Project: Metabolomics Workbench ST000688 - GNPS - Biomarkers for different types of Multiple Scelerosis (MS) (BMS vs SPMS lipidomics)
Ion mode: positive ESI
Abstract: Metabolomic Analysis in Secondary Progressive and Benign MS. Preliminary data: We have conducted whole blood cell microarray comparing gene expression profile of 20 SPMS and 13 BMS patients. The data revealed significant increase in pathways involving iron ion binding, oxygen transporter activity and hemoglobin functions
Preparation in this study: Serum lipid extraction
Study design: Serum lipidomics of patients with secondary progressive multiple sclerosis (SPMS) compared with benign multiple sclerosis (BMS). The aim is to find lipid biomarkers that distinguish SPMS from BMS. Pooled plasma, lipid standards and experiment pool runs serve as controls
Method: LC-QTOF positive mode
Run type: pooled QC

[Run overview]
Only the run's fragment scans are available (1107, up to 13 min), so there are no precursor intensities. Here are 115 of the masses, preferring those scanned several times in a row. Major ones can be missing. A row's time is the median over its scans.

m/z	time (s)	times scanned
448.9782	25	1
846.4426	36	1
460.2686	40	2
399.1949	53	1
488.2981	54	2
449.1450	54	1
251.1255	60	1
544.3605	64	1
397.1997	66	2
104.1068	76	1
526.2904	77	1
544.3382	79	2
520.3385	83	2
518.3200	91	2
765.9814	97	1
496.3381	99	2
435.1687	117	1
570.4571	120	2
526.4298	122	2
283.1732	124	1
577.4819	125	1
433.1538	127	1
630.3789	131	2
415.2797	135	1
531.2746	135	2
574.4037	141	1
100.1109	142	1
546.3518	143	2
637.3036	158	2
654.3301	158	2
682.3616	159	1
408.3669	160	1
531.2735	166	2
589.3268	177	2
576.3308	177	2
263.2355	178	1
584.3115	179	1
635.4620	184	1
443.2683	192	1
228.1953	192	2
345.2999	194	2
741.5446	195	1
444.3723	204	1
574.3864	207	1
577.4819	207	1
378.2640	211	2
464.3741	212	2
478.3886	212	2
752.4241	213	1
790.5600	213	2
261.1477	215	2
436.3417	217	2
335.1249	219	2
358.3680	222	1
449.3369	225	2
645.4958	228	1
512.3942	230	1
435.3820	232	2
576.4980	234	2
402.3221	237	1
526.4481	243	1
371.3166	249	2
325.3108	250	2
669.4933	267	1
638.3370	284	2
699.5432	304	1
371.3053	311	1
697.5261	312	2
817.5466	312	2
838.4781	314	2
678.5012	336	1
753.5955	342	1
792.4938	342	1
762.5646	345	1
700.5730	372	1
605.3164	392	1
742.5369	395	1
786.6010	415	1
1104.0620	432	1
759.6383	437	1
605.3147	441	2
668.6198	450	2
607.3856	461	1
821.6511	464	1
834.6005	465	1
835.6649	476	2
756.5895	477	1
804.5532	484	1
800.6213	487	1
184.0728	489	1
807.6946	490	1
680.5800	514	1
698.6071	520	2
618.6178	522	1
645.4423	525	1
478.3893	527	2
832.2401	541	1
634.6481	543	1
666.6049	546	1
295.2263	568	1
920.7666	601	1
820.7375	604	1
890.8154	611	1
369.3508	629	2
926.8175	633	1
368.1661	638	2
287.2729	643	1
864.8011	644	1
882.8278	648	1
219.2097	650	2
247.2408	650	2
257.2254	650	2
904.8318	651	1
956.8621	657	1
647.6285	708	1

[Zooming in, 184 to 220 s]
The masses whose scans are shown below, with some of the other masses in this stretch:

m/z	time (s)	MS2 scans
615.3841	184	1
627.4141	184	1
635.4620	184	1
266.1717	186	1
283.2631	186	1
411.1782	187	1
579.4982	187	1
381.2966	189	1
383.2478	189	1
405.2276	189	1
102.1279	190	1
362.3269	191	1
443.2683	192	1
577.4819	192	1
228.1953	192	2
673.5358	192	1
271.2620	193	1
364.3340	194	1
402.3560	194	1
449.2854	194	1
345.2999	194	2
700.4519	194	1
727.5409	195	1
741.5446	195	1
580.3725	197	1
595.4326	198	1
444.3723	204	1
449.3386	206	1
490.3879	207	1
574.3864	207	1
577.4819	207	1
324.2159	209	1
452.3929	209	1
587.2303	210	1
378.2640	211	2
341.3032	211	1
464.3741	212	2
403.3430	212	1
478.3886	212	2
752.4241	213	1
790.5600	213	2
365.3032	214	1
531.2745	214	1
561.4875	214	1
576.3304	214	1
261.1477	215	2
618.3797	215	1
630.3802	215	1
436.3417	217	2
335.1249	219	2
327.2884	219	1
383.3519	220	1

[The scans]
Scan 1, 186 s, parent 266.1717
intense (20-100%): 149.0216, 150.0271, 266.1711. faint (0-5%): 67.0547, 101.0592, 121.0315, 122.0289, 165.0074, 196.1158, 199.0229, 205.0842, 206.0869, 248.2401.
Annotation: Tentative composition C13H25NNaO3+. This ion alone may not settle the call.

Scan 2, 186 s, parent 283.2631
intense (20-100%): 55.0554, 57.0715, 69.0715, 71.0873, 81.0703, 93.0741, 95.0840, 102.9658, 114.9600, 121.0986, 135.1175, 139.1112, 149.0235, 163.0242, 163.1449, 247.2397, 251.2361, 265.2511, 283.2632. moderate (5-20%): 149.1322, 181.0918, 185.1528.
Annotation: Ion formula C18H35O2+; adduct and structure open. Possibly formed in the source.

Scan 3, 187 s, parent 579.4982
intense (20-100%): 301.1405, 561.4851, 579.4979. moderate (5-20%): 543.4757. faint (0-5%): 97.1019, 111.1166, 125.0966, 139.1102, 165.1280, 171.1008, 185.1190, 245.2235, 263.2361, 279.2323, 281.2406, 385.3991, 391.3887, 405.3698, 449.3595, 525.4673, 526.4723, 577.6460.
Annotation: Precursor loses H2O to 561.4851, 2 H2O to 543.4757. No formula scored well. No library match.

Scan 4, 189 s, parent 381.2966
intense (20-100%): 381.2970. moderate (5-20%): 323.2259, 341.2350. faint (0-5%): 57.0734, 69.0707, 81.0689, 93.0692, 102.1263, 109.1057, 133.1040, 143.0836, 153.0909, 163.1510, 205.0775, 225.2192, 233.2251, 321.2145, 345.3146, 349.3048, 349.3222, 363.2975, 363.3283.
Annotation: Low-mass fragments fit 93.0692 C7H9+, 69.0707 C5H9+. No formula scored well. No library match.

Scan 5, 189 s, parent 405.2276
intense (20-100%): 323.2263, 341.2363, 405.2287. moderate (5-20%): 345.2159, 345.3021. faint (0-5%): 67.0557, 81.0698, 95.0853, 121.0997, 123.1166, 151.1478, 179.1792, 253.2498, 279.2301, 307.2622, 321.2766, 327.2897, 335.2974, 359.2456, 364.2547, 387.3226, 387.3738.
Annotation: Low-mass fragments fit 151.1478 C11H19+, 95.0853 C7H11+, 81.0698 C6H9+. No formula scored well. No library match.

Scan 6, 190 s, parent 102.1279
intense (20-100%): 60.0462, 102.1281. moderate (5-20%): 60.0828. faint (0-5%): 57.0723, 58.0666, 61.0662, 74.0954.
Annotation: Tentative composition C6H16N+. Some main peaks are unassigned, so the spectrum may be mixed.

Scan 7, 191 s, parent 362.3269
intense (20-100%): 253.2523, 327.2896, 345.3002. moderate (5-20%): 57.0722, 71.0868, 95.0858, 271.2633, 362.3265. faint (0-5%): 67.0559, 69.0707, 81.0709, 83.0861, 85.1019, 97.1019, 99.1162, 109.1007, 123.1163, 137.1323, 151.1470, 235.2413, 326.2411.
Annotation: Probably MG 17:0, C20H40O4, as [M+NH4]+.
Peak assignments:
362.3265 = C20H44NO4+ (precursor)
345.3002 = C20H41O4+ (NH3 lost)
327.2896 = C20H39O3+ (H2O + NH3 lost)
271.2633 = C17H35O2+ (C3H9NO2 lost)
253.2523 = C17H33O+
95.0858 = C7H11+

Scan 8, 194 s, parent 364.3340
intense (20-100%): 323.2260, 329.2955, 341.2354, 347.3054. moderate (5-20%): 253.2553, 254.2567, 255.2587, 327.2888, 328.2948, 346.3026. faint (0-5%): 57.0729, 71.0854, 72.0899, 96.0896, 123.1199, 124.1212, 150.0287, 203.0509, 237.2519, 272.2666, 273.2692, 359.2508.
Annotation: Precursor loses NH3 to 347.3054, H2O + NH3 to 329.2955. No formula scored well. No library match.

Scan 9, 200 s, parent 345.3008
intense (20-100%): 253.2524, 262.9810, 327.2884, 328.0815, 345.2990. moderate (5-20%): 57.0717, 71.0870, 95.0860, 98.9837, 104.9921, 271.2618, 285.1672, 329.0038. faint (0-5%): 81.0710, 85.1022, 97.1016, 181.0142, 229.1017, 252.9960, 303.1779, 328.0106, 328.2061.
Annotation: Elutes with scan 7, and the two masses fit one molecule, C20H40O4, as [M+NH4]+ there and [M+H]+ here. Probably MG 17:0, C20H40O4, as [M+H]+. This scan alone may not settle the call.
Peak assignments:
345.2990 = C20H41O4+ (precursor)
327.2884 = C20H39O3+ (H2O lost)
271.2618 = C17H35O2+ (C3H6O2 lost)
253.2524 = C17H33O+ (C3H8O3 lost)
95.0860 = C7H11+
85.1022 = C6H13+

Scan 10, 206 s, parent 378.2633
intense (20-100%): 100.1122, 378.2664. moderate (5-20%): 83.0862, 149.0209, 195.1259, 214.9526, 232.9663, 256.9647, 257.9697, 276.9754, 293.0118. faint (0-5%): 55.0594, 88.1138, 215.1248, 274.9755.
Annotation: Likely formula C22H35NO4 ([M+H]+, ion C22H36NO4+).
Peak assignments:
378.2664 = C22H36NO4+ (precursor)
100.1122 = C6H14N+
83.0862 = C6H11+

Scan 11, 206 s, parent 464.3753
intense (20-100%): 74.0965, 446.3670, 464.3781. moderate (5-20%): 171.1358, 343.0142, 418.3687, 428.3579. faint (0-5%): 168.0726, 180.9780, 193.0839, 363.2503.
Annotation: Precursor loses H2O to 446.3670. Low-mass fragments fit 74.0965 C4H12N+. Ranked ion formulas (unconfirmed): C25H54NO4S+ 0.22. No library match.

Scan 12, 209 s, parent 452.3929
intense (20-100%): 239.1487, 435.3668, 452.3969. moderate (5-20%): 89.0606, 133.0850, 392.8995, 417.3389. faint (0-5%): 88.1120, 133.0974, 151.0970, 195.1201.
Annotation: [M+NH4]+ of C24H50O6; a weak lead is CCCCCCCCCCCCCCOCCOCCOCCOCCOCCO or something close to it. Likely class: Organooxygen compounds.
Ranked candidates for C24H50O6 [M+NH4]+:
CCCCCCCCCCCCCCOCCOCCOCCOCCOCCO 43%
CCCCCCCCCCCCC(C)OCCOCCOCCOCCOCCO (in silico) 5%
not listed 52%
Peak assignments:
452.3969 = C24H54NO6+ (precursor)
435.3668 = C24H51O6+ (NH3 lost)
239.1487 = C10H23O6+
151.0970 = C6H15O4+

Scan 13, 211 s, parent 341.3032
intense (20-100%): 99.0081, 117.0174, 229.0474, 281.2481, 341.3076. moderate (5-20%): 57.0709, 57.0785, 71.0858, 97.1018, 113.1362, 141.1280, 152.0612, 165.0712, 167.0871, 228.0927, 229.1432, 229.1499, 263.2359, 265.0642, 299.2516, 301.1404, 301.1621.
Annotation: Low-mass fragments fit 141.1280 C9H17O+, 99.0081 C4H3O3+, 97.1018 C7H13+, 71.0858 C5H11+, 57.0709 C4H9+. No formula scored well. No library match.

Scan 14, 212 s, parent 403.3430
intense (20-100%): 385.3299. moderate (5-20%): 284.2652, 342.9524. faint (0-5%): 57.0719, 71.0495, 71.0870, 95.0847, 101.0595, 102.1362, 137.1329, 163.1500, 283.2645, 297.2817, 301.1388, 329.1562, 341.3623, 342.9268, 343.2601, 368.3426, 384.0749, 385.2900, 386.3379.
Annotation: Likely formula C23H46O5 ([M+H]+, ion C23H47O5+).
Ranked candidates for C23H46O5 [M+H]+:
[3-hydroxy-2,2-bis(hydroxymethyl)propyl] octadecanoate, CCCCCCCCCCCCCCCCCC(=O)OCC(CO)(CO)CO 7%
[2-hydroxy-3-(2-hydroxyethoxy)propyl] octadecanoate, CCCCCCCCCCCCCCCCCC(=O)OCC(O)COCCO 6%
not listed 87%
Peak assignments:
385.3299 = C23H45O4+ (H2O lost)
71.0495 = C4H7O+

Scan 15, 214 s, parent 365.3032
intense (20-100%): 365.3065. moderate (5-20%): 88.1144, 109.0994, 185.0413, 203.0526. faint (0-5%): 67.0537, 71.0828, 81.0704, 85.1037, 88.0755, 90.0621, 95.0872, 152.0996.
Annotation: Low-mass fragments fit 81.0704 C6H9+, 67.0537 C5H7+. No formula scored well. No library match.

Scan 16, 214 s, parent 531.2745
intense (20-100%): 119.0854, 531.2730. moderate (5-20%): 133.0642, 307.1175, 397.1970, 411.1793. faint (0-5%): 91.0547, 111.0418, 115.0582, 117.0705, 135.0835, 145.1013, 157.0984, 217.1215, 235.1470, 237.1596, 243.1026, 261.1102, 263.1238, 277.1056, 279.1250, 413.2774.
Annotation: Low-mass fragments fit 119.0854 C9H11+. Ranked ion formulas (unconfirmed): C28H44NaO6S+ 0.35. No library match.

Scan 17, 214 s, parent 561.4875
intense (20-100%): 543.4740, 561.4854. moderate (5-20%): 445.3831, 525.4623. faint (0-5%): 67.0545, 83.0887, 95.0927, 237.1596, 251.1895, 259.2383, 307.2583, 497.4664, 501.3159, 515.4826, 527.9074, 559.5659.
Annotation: Tentative composition C36H65O4+.
Peak assignments:
561.4854 = C36H65O4+ (precursor)
543.4740 = C36H63O3+ (H2O lost)
525.4623 = C36H61O2+ (2 H2O lost)
515.4826 = C35H63O2+ (CH2O2 lost)
445.3831 = C33H49+
67.0545 = C5H7+

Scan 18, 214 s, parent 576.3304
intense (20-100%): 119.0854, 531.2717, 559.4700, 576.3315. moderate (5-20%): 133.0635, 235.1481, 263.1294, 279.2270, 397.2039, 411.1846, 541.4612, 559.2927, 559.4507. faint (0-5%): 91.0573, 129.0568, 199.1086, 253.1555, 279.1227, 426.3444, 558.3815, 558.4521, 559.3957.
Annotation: Precursor loses C2H7N to 531.2717. Low-mass fragments fit 119.0854 C9H11+. No formula scored well. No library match.

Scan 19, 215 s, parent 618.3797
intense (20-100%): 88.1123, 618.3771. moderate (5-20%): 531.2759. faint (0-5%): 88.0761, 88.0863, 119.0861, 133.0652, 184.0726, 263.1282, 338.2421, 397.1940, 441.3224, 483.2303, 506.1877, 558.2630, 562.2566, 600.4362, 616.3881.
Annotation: Low-mass fragments fit 119.0861 C9H11+, 88.1123 C5H14N+, 88.0761 C4H10NO+. No formula scored well. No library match.

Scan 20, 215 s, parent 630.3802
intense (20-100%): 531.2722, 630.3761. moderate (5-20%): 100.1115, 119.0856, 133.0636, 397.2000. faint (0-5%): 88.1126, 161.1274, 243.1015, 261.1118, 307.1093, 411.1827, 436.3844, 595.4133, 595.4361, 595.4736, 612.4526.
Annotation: Low-mass fragments fit 119.0856 C9H11+, 100.1115 C6H14N+. No formula scored well. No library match.

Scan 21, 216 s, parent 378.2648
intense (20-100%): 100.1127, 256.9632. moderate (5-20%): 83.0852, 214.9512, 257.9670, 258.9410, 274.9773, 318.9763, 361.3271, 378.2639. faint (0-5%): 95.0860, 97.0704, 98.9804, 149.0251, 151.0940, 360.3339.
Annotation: Likely formula C22H35NO4 ([M+H]+, ion C22H36NO4+).
Peak assignments:
378.2639 = C22H36NO4+ (precursor)
100.1127 = C6H14N+
83.0852 = C6H11+

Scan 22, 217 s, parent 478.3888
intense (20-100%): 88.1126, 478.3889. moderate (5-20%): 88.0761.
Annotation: Tentative composition C29H52NO4+.
Peak assignments:
478.3889 = C29H52NO4+ (precursor)
88.1126 = C5H14N+
88.0761 = C4H10NO+

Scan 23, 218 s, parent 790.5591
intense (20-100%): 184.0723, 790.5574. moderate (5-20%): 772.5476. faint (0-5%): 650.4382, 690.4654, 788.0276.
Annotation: Tentative composition C42H81NO10P+. Likely class: Glycerophospholipids.
Peak assignments:
790.5574 = C42H81NO10P+ (precursor)
772.5476 = C42H79NO9P+ (H2O lost)
690.4654 = C36H69NO9P+
650.4382 = C33H65NO9P+
184.0723 = C5H15NO4P+

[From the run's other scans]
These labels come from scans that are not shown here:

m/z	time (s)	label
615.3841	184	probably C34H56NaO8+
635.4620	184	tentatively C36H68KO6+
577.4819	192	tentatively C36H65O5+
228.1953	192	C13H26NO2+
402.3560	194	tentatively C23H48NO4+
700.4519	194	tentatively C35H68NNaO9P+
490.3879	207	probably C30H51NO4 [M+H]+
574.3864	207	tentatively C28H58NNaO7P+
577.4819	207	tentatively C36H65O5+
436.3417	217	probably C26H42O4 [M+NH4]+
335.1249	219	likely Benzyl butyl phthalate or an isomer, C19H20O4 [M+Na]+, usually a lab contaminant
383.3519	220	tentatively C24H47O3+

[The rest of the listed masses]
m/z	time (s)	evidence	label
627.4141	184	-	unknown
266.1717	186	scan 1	tentatively C13H25NNaO3+
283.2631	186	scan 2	probably C18H35O2+
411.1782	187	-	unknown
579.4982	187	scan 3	unknown
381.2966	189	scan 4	unknown
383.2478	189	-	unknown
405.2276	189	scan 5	unknown
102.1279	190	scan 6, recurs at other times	tentatively C6H16N+ (the spectrum may be mixed) (perhaps background, or a peak's tail)
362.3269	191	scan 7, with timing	probably [M+NH4]+ of the molecule that gives 345.2999 (likely MG 17:0)
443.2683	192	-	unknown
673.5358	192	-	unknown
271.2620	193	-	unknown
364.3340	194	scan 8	unknown
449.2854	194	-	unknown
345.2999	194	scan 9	likely MG 17:0, C20H40O4 [M+H]+
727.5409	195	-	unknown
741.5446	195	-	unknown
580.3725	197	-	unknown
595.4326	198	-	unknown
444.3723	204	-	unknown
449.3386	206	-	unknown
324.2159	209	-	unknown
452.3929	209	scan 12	tentatively CCCCCCCCCCCCCCOCCOCCOCCOCCOCCO or an isomer, C24H50O6 [M+NH4]+, usually a lab contaminant
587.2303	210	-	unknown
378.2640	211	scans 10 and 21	probably C22H35NO4 [M+H]+
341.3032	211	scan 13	unknown
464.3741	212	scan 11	unknown
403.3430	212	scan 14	probably C23H46O5 [M+H]+
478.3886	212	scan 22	tentatively C29H52NO4+
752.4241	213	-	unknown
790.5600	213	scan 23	tentatively C42H81NO10P+
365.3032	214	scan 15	unknown
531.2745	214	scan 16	unknown
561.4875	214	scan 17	tentatively C36H65O4+
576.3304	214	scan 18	unknown
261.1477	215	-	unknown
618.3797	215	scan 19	unknown
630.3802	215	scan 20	unknown
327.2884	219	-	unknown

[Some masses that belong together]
- At 194 s, 2 masses probably come from one molecule, likely MG 17:0 (C20H40O4): 345.2999 [M+H]+ and 362.3269 [M+NH4]+.